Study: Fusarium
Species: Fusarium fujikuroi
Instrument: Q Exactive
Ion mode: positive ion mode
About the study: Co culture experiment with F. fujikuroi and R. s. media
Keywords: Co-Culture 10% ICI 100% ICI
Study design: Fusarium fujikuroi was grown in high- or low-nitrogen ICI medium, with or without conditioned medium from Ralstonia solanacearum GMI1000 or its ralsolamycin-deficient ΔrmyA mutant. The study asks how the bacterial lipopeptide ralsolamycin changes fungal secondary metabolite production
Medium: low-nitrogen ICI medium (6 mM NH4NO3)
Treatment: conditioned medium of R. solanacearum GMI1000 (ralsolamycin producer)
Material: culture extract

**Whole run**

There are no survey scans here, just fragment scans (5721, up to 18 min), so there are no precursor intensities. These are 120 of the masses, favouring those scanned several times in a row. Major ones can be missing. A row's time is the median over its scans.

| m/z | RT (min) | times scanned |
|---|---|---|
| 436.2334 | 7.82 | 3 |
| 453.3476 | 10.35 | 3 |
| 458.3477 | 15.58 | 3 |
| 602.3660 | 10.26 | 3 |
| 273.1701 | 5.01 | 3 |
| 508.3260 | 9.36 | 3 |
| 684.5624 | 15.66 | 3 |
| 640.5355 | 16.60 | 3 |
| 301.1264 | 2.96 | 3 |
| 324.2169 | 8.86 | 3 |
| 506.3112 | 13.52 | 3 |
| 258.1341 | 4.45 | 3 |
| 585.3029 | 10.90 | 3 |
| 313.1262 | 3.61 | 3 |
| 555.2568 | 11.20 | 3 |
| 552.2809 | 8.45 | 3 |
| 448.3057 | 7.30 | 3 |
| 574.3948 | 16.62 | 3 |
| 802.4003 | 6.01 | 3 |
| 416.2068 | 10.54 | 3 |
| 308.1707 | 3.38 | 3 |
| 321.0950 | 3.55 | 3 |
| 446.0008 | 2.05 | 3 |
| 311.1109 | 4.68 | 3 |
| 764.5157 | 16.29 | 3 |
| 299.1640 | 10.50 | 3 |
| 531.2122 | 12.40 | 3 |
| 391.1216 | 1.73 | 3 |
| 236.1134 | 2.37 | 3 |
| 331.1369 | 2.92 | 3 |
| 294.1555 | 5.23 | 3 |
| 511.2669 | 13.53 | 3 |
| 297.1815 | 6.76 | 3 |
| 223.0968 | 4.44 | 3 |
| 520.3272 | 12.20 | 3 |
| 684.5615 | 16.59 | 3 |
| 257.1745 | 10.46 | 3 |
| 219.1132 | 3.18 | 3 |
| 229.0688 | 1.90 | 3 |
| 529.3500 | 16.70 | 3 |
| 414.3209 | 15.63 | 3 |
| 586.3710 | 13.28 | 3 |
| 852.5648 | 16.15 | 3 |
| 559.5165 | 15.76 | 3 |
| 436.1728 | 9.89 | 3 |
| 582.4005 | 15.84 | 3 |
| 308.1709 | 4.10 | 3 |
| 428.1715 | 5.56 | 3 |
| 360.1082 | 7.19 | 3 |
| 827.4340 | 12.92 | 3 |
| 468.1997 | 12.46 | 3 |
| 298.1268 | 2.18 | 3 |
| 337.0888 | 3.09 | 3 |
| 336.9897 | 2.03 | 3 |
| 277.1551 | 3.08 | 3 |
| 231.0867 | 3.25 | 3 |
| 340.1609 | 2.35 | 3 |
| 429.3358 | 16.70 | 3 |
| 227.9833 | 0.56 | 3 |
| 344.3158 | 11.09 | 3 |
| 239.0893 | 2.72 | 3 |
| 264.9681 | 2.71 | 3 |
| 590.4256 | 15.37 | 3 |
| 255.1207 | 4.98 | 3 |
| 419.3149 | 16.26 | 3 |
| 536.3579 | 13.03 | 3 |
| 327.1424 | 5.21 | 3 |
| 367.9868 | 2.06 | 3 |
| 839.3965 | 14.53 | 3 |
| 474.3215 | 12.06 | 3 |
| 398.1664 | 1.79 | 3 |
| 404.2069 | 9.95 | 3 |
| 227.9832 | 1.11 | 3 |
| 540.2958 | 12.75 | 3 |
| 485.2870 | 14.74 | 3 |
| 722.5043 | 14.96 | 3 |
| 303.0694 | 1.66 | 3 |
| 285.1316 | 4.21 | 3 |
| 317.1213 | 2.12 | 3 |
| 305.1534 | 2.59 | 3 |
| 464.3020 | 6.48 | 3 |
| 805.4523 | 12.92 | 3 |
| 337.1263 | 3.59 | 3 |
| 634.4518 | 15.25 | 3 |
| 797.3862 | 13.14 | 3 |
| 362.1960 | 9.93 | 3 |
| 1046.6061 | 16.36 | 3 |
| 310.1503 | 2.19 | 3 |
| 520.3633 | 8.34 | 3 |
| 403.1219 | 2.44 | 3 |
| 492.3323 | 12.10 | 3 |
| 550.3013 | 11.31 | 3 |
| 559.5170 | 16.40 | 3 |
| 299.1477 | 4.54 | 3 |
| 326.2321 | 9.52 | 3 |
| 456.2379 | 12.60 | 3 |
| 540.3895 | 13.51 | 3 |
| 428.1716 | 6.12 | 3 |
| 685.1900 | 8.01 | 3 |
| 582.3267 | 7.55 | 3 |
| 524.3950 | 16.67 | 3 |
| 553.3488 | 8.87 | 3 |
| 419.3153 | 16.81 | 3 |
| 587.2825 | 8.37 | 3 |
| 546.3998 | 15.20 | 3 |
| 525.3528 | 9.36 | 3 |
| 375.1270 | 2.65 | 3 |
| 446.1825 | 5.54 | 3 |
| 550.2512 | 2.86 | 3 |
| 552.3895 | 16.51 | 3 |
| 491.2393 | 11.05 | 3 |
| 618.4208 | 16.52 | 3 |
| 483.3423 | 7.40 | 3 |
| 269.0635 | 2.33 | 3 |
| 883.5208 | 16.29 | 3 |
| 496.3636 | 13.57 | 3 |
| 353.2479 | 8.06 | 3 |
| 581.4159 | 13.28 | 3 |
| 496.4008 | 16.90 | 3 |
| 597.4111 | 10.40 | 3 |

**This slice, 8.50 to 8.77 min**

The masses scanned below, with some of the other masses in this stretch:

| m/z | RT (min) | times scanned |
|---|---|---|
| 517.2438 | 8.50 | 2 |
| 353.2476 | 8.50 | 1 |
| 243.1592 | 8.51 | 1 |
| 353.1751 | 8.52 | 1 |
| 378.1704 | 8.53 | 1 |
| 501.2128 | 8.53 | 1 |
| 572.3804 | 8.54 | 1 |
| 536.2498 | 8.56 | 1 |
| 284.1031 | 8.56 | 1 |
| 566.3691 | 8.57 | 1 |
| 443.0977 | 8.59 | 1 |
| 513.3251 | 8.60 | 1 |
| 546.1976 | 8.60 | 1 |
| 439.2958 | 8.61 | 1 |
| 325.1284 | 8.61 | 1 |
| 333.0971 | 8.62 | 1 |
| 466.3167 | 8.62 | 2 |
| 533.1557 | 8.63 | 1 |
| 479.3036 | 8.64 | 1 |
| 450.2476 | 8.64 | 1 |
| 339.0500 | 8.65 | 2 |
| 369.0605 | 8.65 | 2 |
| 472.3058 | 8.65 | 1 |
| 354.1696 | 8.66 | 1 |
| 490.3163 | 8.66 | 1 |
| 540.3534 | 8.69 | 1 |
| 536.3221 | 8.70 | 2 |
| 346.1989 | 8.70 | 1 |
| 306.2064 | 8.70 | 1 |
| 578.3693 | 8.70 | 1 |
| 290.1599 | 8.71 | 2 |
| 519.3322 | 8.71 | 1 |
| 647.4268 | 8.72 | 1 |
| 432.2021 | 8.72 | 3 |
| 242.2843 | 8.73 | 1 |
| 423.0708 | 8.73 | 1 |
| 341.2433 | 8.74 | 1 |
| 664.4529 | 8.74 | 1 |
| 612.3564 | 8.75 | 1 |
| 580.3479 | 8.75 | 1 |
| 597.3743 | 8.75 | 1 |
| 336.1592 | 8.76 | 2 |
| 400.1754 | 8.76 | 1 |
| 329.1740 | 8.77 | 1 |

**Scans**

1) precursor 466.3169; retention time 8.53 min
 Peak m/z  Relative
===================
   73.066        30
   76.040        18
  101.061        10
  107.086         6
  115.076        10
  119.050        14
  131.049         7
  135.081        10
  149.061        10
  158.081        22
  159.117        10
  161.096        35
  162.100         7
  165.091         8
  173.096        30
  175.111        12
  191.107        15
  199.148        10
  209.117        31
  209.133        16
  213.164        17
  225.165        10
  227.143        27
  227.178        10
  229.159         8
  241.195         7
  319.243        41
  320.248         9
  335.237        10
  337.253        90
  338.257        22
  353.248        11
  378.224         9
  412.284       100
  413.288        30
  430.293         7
Tentatively glycocholic acid, CC(CCC(=O)NCC(=O)O)C1CCC2C3C(O)CC4CC(O)CCC4(C)C3CC(O)C12C (C26H43NO6, [M+H]+). This scan alone may not settle the call.
Structure candidates for C26H43NO6 [M+H]+, most likely first: 56% glycocholic acid, CC(CCC(=O)NCC(=O)O)C1CCC2C3C(O)CC4CC(O)CCC4(C)C3CC(O)C12C; 13% CC(CCC(=O)NCC(=O)O)C1CCC2C3(O)CCC4CC(O)CCC4(C)C3CC(O)C12C; 3% glycohyocholic acid, CC(CCC(=O)NCC(=O)O)C1CCC2C3C(O)C(O)C4CC(O)CCC4(C)C3CCC12C; 28% none of these
Peak formulas, by exact mass: m/z 73.066 C4H9O+; m/z 76.040 C2H6NO2+; m/z 101.061 C5H9O2+; m/z 107.086 C8H11+; m/z 115.076 C6H11O2+; m/z 119.050 C8H7O+; m/z 131.049 C9H7O+; m/z 135.081 C9H11O+; m/z 149.061 C9H9O2+; m/z 158.081 C7H12NO3+; m/z 159.117 C12H15+; m/z 161.096 C11H13O+; m/z 165.091 C10H13O2+; m/z 173.096 C12H13O+; m/z 175.111 C12H15O+; m/z 191.107 C12H15O2+; m/z 199.148 C15H19+; m/z 209.117 C12H17O3+; m/z 209.133 C16H17+; m/z 213.164 C16H21+; m/z 225.165 C17H21+; m/z 227.143 C16H19O+; m/z 229.159 C16H21O+; m/z 241.195 C18H25+; m/z 319.243 C24H31+; m/z 335.237 C24H31O+; m/z 337.253 C24H33O+; m/z 353.248 C24H33O2+; m/z 412.284 C26H38NO3+ (3 H2O lost)

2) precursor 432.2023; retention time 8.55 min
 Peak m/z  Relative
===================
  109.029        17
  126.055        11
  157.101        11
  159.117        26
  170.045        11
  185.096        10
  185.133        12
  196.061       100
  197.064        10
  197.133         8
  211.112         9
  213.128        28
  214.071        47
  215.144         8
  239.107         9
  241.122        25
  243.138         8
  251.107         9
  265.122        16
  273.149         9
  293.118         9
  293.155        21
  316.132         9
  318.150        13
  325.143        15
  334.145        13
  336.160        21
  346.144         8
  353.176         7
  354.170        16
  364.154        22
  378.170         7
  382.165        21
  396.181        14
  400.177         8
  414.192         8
Probably not a sample metabolite as such: calcium adduct ion, CaC17H34N3O7+.

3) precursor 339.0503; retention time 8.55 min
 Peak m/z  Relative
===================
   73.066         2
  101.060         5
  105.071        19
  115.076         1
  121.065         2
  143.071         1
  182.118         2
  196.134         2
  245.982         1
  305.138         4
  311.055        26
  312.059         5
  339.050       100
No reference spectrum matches. No formula scored well. By mass alone: 121.065 C8H9O+, 105.071 C8H9+, 101.060 C5H9O2+, 73.066 C4H9O+.

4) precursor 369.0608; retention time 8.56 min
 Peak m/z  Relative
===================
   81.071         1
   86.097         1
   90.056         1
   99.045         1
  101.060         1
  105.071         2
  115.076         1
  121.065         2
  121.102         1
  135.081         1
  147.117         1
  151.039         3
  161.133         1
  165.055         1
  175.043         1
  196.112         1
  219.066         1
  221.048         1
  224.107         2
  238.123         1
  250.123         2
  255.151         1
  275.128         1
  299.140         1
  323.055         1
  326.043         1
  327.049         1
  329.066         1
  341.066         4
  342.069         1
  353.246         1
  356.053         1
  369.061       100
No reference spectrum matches. No formula scored well. Mass differences fit CO to 341.066. By mass alone: 161.133 C12H17+, 147.117 C11H15+, 135.081 C9H11O+, 121.102 C9H13+, 121.065 C8H9O+, 115.076 C6H11O2+, 105.071 C8H9+, 101.060 C5H9O2+, 99.045 C5H7O2+, 90.056 C3H8NO2+, 86.097 C5H12N+, 81.071 C6H9+. Possible markers: 86.097 (leucine or isoleucine immonium).

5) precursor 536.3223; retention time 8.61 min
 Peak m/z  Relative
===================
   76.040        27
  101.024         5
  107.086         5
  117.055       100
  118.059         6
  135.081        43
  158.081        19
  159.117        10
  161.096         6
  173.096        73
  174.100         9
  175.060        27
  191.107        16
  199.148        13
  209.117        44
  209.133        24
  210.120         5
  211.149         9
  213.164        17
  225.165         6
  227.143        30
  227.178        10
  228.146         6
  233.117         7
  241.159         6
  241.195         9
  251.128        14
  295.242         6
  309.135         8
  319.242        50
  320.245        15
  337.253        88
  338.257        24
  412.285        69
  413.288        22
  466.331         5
Tentative composition C29H46NO8+.
Peak formulas, by exact mass: m/z 76.040 C2H6NO2+; m/z 101.024 C4H5O3+; m/z 107.086 C8H11+; m/z 117.055 C5H9O3+; m/z 135.081 C9H11O+; m/z 158.081 C7H12NO3+; m/z 159.117 C12H15+; m/z 161.096 C11H13O+; m/z 173.096 C12H13O+; m/z 175.060 C7H11O5+; m/z 191.107 C12H15O2+; m/z 199.148 C15H19+; m/z 209.117 C12H17O3+; m/z 209.133 C16H17+; m/z 211.149 C16H19+; m/z 213.164 C16H21+; m/z 225.165 C17H21+; m/z 227.143 C16H19O+; m/z 233.117 C14H17O3+; m/z 241.159 C17H21O+; m/z 241.195 C18H25+; m/z 251.128 C14H19O4+; m/z 295.242 C22H31+; m/z 309.135 C16H21O6+; m/z 337.253 C24H33O+; m/z 412.285 C26H38NO3+

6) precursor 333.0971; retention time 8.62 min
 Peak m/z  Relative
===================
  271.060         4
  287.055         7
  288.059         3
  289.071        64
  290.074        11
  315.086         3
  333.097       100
Likely formula C17H16O7 ([M+H]+, ion C17H17O7+).
Peak formulas, by exact mass: m/z 271.060 C15H11O5+ (C2H6O2 lost); m/z 287.055 C15H11O6+ (C2H6O lost); m/z 289.071 C15H13O6+ (C2H4O lost); m/z 315.086 C17H15O6+ (H2O lost); m/z 333.097 C17H17O7+ precursor

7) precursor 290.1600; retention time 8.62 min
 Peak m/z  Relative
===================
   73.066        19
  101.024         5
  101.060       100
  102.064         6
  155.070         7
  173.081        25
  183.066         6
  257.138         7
Likely formula C13H20O6 ([M+NH4]+, ion C13H24NO6+).
Peak formulas, by exact mass: m/z 73.066 C4H9O+; m/z 101.024 C4H5O3+; m/z 101.060 C5H9O2+; m/z 155.070 C8H11O3+; m/z 173.081 C8H13O4+

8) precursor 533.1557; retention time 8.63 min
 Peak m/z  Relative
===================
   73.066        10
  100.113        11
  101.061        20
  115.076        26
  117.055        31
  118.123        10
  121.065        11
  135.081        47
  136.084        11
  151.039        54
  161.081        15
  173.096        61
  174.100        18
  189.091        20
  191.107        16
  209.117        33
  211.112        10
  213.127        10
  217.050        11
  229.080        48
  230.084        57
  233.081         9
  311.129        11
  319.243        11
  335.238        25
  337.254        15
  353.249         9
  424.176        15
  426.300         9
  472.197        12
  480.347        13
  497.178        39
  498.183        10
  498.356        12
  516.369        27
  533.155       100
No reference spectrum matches. No formula scored well. By mass alone: 135.081 C9H11O+, 121.065 C8H9O+, 118.123 C6H16NO+, 117.055 C5H9O3+, 115.076 C6H11O2+, 101.061 C5H9O2+, 100.113 C6H14N+, 73.066 C4H9O+.

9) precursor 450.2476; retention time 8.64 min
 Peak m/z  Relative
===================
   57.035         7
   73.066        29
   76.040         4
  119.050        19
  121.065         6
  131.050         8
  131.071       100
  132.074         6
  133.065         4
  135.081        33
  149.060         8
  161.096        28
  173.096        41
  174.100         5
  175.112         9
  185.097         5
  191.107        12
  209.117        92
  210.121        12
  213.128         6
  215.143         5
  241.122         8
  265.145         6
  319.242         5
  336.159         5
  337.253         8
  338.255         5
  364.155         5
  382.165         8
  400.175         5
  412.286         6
Tentative composition C24H36NO7+.
Structure candidates for C24H32O7 [M+NH4]+, most likely first: 37% CC(C)(c1ccc(OCC(O)COCC(O)CO)cc1)c1ccc(OCC2CO2)cc1; 63% none of these
Peak formulas, by exact mass: m/z 57.035 C3H5O+; m/z 73.066 C4H9O+; m/z 119.050 C8H7O+; m/z 121.065 C8H9O+; m/z 131.050 C9H7O+; m/z 131.071 C6H11O3+; m/z 133.065 C9H9O+; m/z 135.081 C9H11O+; m/z 149.060 C9H9O2+; m/z 161.096 C11H13O+; m/z 173.096 C12H13O+; m/z 175.112 C12H15O+; m/z 185.097 C13H13O+; m/z 191.107 C12H15O2+; m/z 209.117 C12H17O3+; m/z 213.128 C15H17O+; m/z 215.143 C15H19O+; m/z 241.122 C16H17O2+; m/z 265.145 C15H21O4+; m/z 336.159 C21H22NO3+

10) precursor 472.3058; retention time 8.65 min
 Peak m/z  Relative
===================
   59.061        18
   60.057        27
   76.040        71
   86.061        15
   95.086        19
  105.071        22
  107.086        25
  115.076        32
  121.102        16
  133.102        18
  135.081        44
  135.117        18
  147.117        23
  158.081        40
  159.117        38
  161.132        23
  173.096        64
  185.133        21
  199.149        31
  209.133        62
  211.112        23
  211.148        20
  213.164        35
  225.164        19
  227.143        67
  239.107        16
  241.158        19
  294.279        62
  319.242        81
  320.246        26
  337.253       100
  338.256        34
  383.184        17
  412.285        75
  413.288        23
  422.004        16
Level 3: related to the [M+H-2H2O]+ ion of glycocholic acid, CC(CCC(=O)NCC(=O)O)C1CCC2C3C(O)CC4CC(O)CCC4(C)C3CC(O)C12C, with +C2H2O (+42.0106 Da). Ion formula C28H42NO5+. The link is tentative.
Peak formulas, by exact mass: m/z 76.040 C2H6NO2+; m/z 95.086 C7H11+; m/z 105.071 C8H9+; m/z 107.086 C8H11+; m/z 121.102 C9H13+; m/z 133.102 C10H13+; m/z 135.081 C9H11O+; m/z 135.117 C10H15+; m/z 147.117 C11H15+; m/z 158.081 C7H12NO3+; m/z 159.117 C12H15+; m/z 161.132 C12H17+; m/z 173.096 C12H13O+; m/z 185.133 C14H17+; m/z 199.149 C15H19+; m/z 209.133 C16H17+; m/z 211.112 C15H15O+; m/z 211.148 C16H19+; m/z 213.164 C16H21+; m/z 225.164 C17H21+; m/z 227.143 C16H19O+; m/z 241.158 C17H21O+; m/z 319.242 C24H31+; m/z 337.253 C24H33O+; m/z 412.285 C26H38NO3+ (C2H4O2 lost)

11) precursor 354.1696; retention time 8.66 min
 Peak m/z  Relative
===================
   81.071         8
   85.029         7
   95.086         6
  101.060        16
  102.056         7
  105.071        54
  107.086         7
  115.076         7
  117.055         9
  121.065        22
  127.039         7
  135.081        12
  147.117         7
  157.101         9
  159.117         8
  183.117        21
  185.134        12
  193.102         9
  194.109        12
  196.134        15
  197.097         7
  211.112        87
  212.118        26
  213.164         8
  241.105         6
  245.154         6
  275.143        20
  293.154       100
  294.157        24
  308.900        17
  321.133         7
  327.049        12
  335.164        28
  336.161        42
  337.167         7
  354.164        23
The ion is C21H24NO4+.
Peak formulas, by exact mass: m/z 81.071 C6H9+; m/z 85.029 C4H5O2+; m/z 95.086 C7H11+; m/z 101.060 C5H9O2+; m/z 102.056 C4H8NO2+; m/z 105.071 C8H9+; m/z 107.086 C8H11+; m/z 115.076 C6H11O2+; m/z 117.055 C5H9O3+; m/z 121.065 C8H9O+; m/z 127.039 C6H7O3+; m/z 135.081 C9H11O+; m/z 147.117 C11H15+; m/z 157.101 C12H13+; m/z 159.117 C12H15+; m/z 183.117 C14H15+; m/z 185.134 C14H17+; m/z 193.102 C15H13+; m/z 194.109 C15H14+•; m/z 196.134 C11H18NO2+; m/z 197.097 C14H13O+; m/z 211.112 C15H15O+; m/z 213.164 C16H21+; m/z 245.154 C16H21O2+; m/z 275.143 C20H19O+ (CH5NO3 lost); m/z 293.154 C20H21O2+ (CH3NO2 lost); m/z 336.161 C21H22NO3+ (H2O lost)

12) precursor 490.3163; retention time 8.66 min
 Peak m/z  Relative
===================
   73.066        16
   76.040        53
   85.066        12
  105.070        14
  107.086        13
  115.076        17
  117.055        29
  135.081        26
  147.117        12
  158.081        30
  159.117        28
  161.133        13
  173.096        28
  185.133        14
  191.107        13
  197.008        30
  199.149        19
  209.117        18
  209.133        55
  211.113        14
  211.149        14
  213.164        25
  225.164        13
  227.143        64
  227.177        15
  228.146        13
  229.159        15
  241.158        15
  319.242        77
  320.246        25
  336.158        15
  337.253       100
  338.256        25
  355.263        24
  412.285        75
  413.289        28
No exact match. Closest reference: glycocholic acid, CC(CCC(=O)NCC(=O)O)C1CCC2C3C(O)CC4CC(O)CCC4(C)C3CC(O)C12C ([M+H-H2O]+ 448.3057), shifted by +42.0106 (+C2H2O). That gives C28H44NO6+. The formula is firmer than the structure.
Peak formulas, by exact mass: m/z 76.040 C2H6NO2+; m/z 85.066 C5H9O+; m/z 105.070 C8H9+; m/z 107.086 C8H11+; m/z 135.081 C9H11O+; m/z 147.117 C11H15+; m/z 158.081 C7H12NO3+; m/z 159.117 C12H15+; m/z 161.133 C12H17+; m/z 173.096 C12H13O+; m/z 185.133 C14H17+; m/z 199.149 C15H19+; m/z 209.133 C16H17+; m/z 211.149 C16H19+; m/z 213.164 C16H21+; m/z 225.164 C17H21+; m/z 227.143 C16H19O+; m/z 229.159 C16H21O+; m/z 241.158 C17H21O+; m/z 337.253 C24H33O+; m/z 355.263 C24H35O2+; m/z 412.285 C26H38NO3+ (C2H6O3 lost)

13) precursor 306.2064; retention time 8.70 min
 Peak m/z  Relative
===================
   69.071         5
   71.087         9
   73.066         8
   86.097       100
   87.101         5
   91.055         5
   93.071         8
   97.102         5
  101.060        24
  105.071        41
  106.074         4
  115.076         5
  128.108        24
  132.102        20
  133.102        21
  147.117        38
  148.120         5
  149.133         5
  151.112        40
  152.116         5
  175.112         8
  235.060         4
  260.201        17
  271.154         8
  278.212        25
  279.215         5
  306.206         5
The ion is C18H28NO3+.
Peak formulas, by exact mass: m/z 69.071 C5H9+; m/z 71.087 C5H11+; m/z 73.066 C4H9O+; m/z 86.097 C5H12N+; m/z 91.055 C7H7+; m/z 93.071 C7H9+; m/z 97.102 C7H13+; m/z 101.060 C5H9O2+; m/z 105.071 C8H9+; m/z 115.076 C6H11O2+; m/z 128.108 C7H14NO+; m/z 132.102 C6H14NO2+; m/z 133.102 C10H13+; m/z 147.117 C11H15+; m/z 149.133 C11H17+; m/z 151.112 C10H15O+; m/z 175.112 C12H15O+; m/z 260.201 C17H26NO+ (CH2O2 lost); m/z 278.212 C17H28NO2+ (CO lost); m/z 306.206 C18H28NO3+ precursor

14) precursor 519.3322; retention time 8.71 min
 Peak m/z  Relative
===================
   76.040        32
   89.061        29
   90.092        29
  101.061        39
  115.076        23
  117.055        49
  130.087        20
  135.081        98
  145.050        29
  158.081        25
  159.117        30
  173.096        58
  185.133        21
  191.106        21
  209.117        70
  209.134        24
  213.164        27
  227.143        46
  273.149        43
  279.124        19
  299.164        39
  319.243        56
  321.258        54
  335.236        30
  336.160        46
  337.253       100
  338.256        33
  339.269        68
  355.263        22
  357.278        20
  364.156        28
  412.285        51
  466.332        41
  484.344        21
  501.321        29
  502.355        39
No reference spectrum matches. Ranked ion formulas (unconfirmed): C31H43N4O3+, score 0.27. Mass differences fit C6H12O6 to 339.269. By mass alone: 159.117 C12H15+, 135.081 C9H11O+, 130.087 C6H12NO2+, 117.055 C5H9O3+, 115.076 C6H11O2+, 101.061 C5H9O2+, 90.092 C4H12NO+, 89.061 C4H9O2+. Possible markers: 89.061 (polyethylene glycol unit).

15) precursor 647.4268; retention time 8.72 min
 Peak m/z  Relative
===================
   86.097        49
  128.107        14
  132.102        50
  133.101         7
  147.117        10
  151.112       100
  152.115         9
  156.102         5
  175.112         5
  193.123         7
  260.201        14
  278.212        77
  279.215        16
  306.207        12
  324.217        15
The ion is C36H59N2O8+.
Peak formulas, by exact mass: m/z 86.097 C5H12N+; m/z 128.107 C7H14NO+; m/z 132.102 C6H14NO2+; m/z 133.101 C10H13+; m/z 147.117 C11H15+; m/z 151.112 C10H15O+; m/z 156.102 C8H14NO2+; m/z 175.112 C12H15O+; m/z 193.123 C12H17O2+; m/z 260.201 C17H26NO+; m/z 278.212 C17H28NO2+; m/z 306.207 C18H28NO3+; m/z 324.217 C18H30NO4+

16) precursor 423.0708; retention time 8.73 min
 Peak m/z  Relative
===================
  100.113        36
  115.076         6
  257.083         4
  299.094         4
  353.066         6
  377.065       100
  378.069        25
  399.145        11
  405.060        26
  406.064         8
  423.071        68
Likely formula C22H14O9 ([M+H]+, ion C22H15O9+).
Structure candidates for C22H14O9 [M+H]+, most likely first: 20% Aurintricarboxylic acid, O=C(O)C1=CC(=C(c2ccc(O)c(C(=O)O)c2)c2ccc(O)c(C(=O)O)c2)C=CC1=O; 80% none of these
Peak formulas, by exact mass: m/z 353.066 C19H13O7+ (C3H2O2 lost); m/z 377.065 C21H13O7+ (CH2O2 lost); m/z 405.060 C22H13O8+ (H2O lost); m/z 423.071 C22H15O9+ precursor

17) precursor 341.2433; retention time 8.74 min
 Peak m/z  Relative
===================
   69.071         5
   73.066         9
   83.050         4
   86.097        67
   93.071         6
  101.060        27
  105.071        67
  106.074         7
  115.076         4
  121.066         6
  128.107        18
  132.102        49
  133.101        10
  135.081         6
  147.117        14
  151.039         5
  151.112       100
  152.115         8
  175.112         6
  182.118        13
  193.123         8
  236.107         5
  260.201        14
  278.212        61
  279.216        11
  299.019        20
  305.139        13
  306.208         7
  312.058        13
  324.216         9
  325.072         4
[M+NH4]+ of C18H29NO4; probably JA-L-Ile, CCC=CCC1C(=O)CCC1CC(=O)NC(C(=O)O)C(C)CC or a near isomer. Class: Carboxylic acids and derivatives.
Structure candidates for C18H29NO4 [M+NH4]+, most likely first: 31% JA-L-Ile, CCC=CCC1C(=O)CCC1CC(=O)NC(C(=O)O)C(C)CC; 6% CCC=CCC1C(=O)CCC1CC(=O)NC(CC(C)C)C(=O)O; 63% none of these
Peak formulas, by exact mass: m/z 69.071 C5H9+; m/z 73.066 C4H9O+; m/z 83.050 C5H7O+; m/z 86.097 C5H12N+; m/z 93.071 C7H9+; m/z 101.060 C5H9O2+; m/z 105.071 C8H9+; m/z 115.076 C6H11O2+; m/z 121.066 C8H9O+; m/z 128.107 C7H14NO+; m/z 132.102 C6H14NO2+; m/z 133.101 C10H13+; m/z 135.081 C9H11O+; m/z 147.117 C11H15+; m/z 151.039 C8H7O3+; m/z 151.112 C10H15O+; m/z 175.112 C12H15O+; m/z 182.118 C10H16NO2+; m/z 193.123 C12H17O2+; m/z 260.201 C17H26NO+; m/z 278.212 C17H28NO2+ (CH5NO2 lost); m/z 306.208 C18H28NO3+ (H2O + NH3 lost); m/z 324.216 C18H30NO4+ (NH3 lost)

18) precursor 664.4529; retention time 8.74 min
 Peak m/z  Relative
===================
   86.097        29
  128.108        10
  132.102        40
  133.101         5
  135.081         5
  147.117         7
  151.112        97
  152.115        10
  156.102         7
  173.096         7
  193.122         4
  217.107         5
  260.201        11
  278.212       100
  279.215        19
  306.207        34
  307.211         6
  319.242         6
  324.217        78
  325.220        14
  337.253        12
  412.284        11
Comes out with scan 17, and the two masses fit one molecule, C18H29NO4, as [M+NH4]+ there and [2M+NH4]+ here. [2M+NH4]+ of C18H29NO4; probably JA-L-Ile, CCC=CCC1C(=O)CCC1CC(=O)NC(C(=O)O)C(C)CC or a near isomer. This ion alone may not settle the call.
Peak formulas, by exact mass: m/z 86.097 C5H12N+; m/z 128.108 C7H14NO+; m/z 132.102 C6H14NO2+; m/z 133.101 C10H13+; m/z 135.081 C9H11O+; m/z 147.117 C11H15+; m/z 151.112 C10H15O+; m/z 156.102 C8H14NO2+; m/z 173.096 C12H13O+; m/z 193.122 C12H17O2+; m/z 217.107 C10H17O5+; m/z 260.201 C17H26NO+; m/z 278.212 C17H28NO2+; m/z 306.207 C18H28NO3+; m/z 319.242 C24H31+; m/z 324.217 C18H30NO4+; m/z 337.253 C24H33O+; m/z 412.284 C26H38NO3+

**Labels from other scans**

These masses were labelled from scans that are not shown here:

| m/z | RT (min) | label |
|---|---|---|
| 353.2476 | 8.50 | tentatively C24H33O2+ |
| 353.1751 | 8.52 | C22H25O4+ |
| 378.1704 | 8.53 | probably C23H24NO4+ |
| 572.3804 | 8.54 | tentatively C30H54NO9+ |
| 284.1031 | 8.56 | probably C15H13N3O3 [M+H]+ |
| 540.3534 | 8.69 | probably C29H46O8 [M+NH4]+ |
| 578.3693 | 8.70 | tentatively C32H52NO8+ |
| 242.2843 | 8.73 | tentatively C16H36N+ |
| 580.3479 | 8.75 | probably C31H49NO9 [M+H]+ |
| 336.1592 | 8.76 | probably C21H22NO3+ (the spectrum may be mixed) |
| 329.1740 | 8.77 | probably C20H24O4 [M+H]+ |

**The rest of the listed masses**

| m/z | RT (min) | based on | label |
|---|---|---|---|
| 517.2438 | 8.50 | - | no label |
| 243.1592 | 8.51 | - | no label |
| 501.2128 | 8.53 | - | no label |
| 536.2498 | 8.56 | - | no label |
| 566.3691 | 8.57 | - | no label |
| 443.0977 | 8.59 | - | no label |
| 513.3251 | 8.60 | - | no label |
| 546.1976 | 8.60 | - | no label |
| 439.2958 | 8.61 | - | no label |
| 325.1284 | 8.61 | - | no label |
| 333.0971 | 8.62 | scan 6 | probably C17H16O7 [M+H]+ |
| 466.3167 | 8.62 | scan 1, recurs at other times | tentatively glycocholic acid, C26H43NO6 [M+H]+ (perhaps background, or a peak's tail) |
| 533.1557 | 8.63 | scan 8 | no label |
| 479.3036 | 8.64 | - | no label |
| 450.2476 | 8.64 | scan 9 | tentatively C24H36NO7+ |
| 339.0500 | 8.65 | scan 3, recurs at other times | no label (perhaps background, or a peak's tail) |
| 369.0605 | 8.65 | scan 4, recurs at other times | no label (perhaps background, or a peak's tail) |
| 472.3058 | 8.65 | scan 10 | C28H42NO5+ |
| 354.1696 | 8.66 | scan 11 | C21H24NO4+ |
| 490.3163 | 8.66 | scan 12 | C28H44NO6+ |
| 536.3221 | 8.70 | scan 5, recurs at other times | tentatively C29H46NO8+ (perhaps background, or a peak's tail) |
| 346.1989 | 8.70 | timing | probably [M+Na]+ of the molecule that gives 341.2433 (likely JA-L-Ile or an isomer) |
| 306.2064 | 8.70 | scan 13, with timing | probably [M+H-H2O]+ of the molecule that gives 341.2433 (likely JA-L-Ile or an isomer) |
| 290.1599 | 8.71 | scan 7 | probably C13H20O6 [M+NH4]+ |
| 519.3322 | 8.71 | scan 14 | no label |
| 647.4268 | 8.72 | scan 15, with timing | probably [2M+H]+ of the molecule that gives 341.2433 (likely JA-L-Ile or an isomer) |
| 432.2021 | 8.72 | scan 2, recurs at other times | probably a calcium adduct ion (perhaps background, or a peak's tail) |
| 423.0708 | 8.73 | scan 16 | probably C22H14O9 [M+H]+ |
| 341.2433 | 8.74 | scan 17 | likely JA-L-Ile or an isomer, C18H29NO4 [M+NH4]+ |
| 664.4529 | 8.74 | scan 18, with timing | probably [2M+NH4]+ of the molecule that gives 341.2433 (likely JA-L-Ile or an isomer) |
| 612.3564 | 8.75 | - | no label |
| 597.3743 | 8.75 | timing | probably [M+NH4]+ of the molecule that gives 580.3479 (C31H49NO9) |
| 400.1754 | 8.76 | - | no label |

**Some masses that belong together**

- At 8.74 min, 5 masses probably come from one molecule, likely JA-L-Ile or an isomer (C18H29NO4): 341.2433 [M+NH4]+, 346.1989 [M+Na]+, 306.2064 [M+H-H2O]+, 647.4268 [2M+H]+ and 664.4529 [2M+NH4]+.
- At 8.75 min, 2 masses probably come from one molecule, C31H49NO9: 580.3479 [M+H]+ and 597.3743 [M+NH4]+.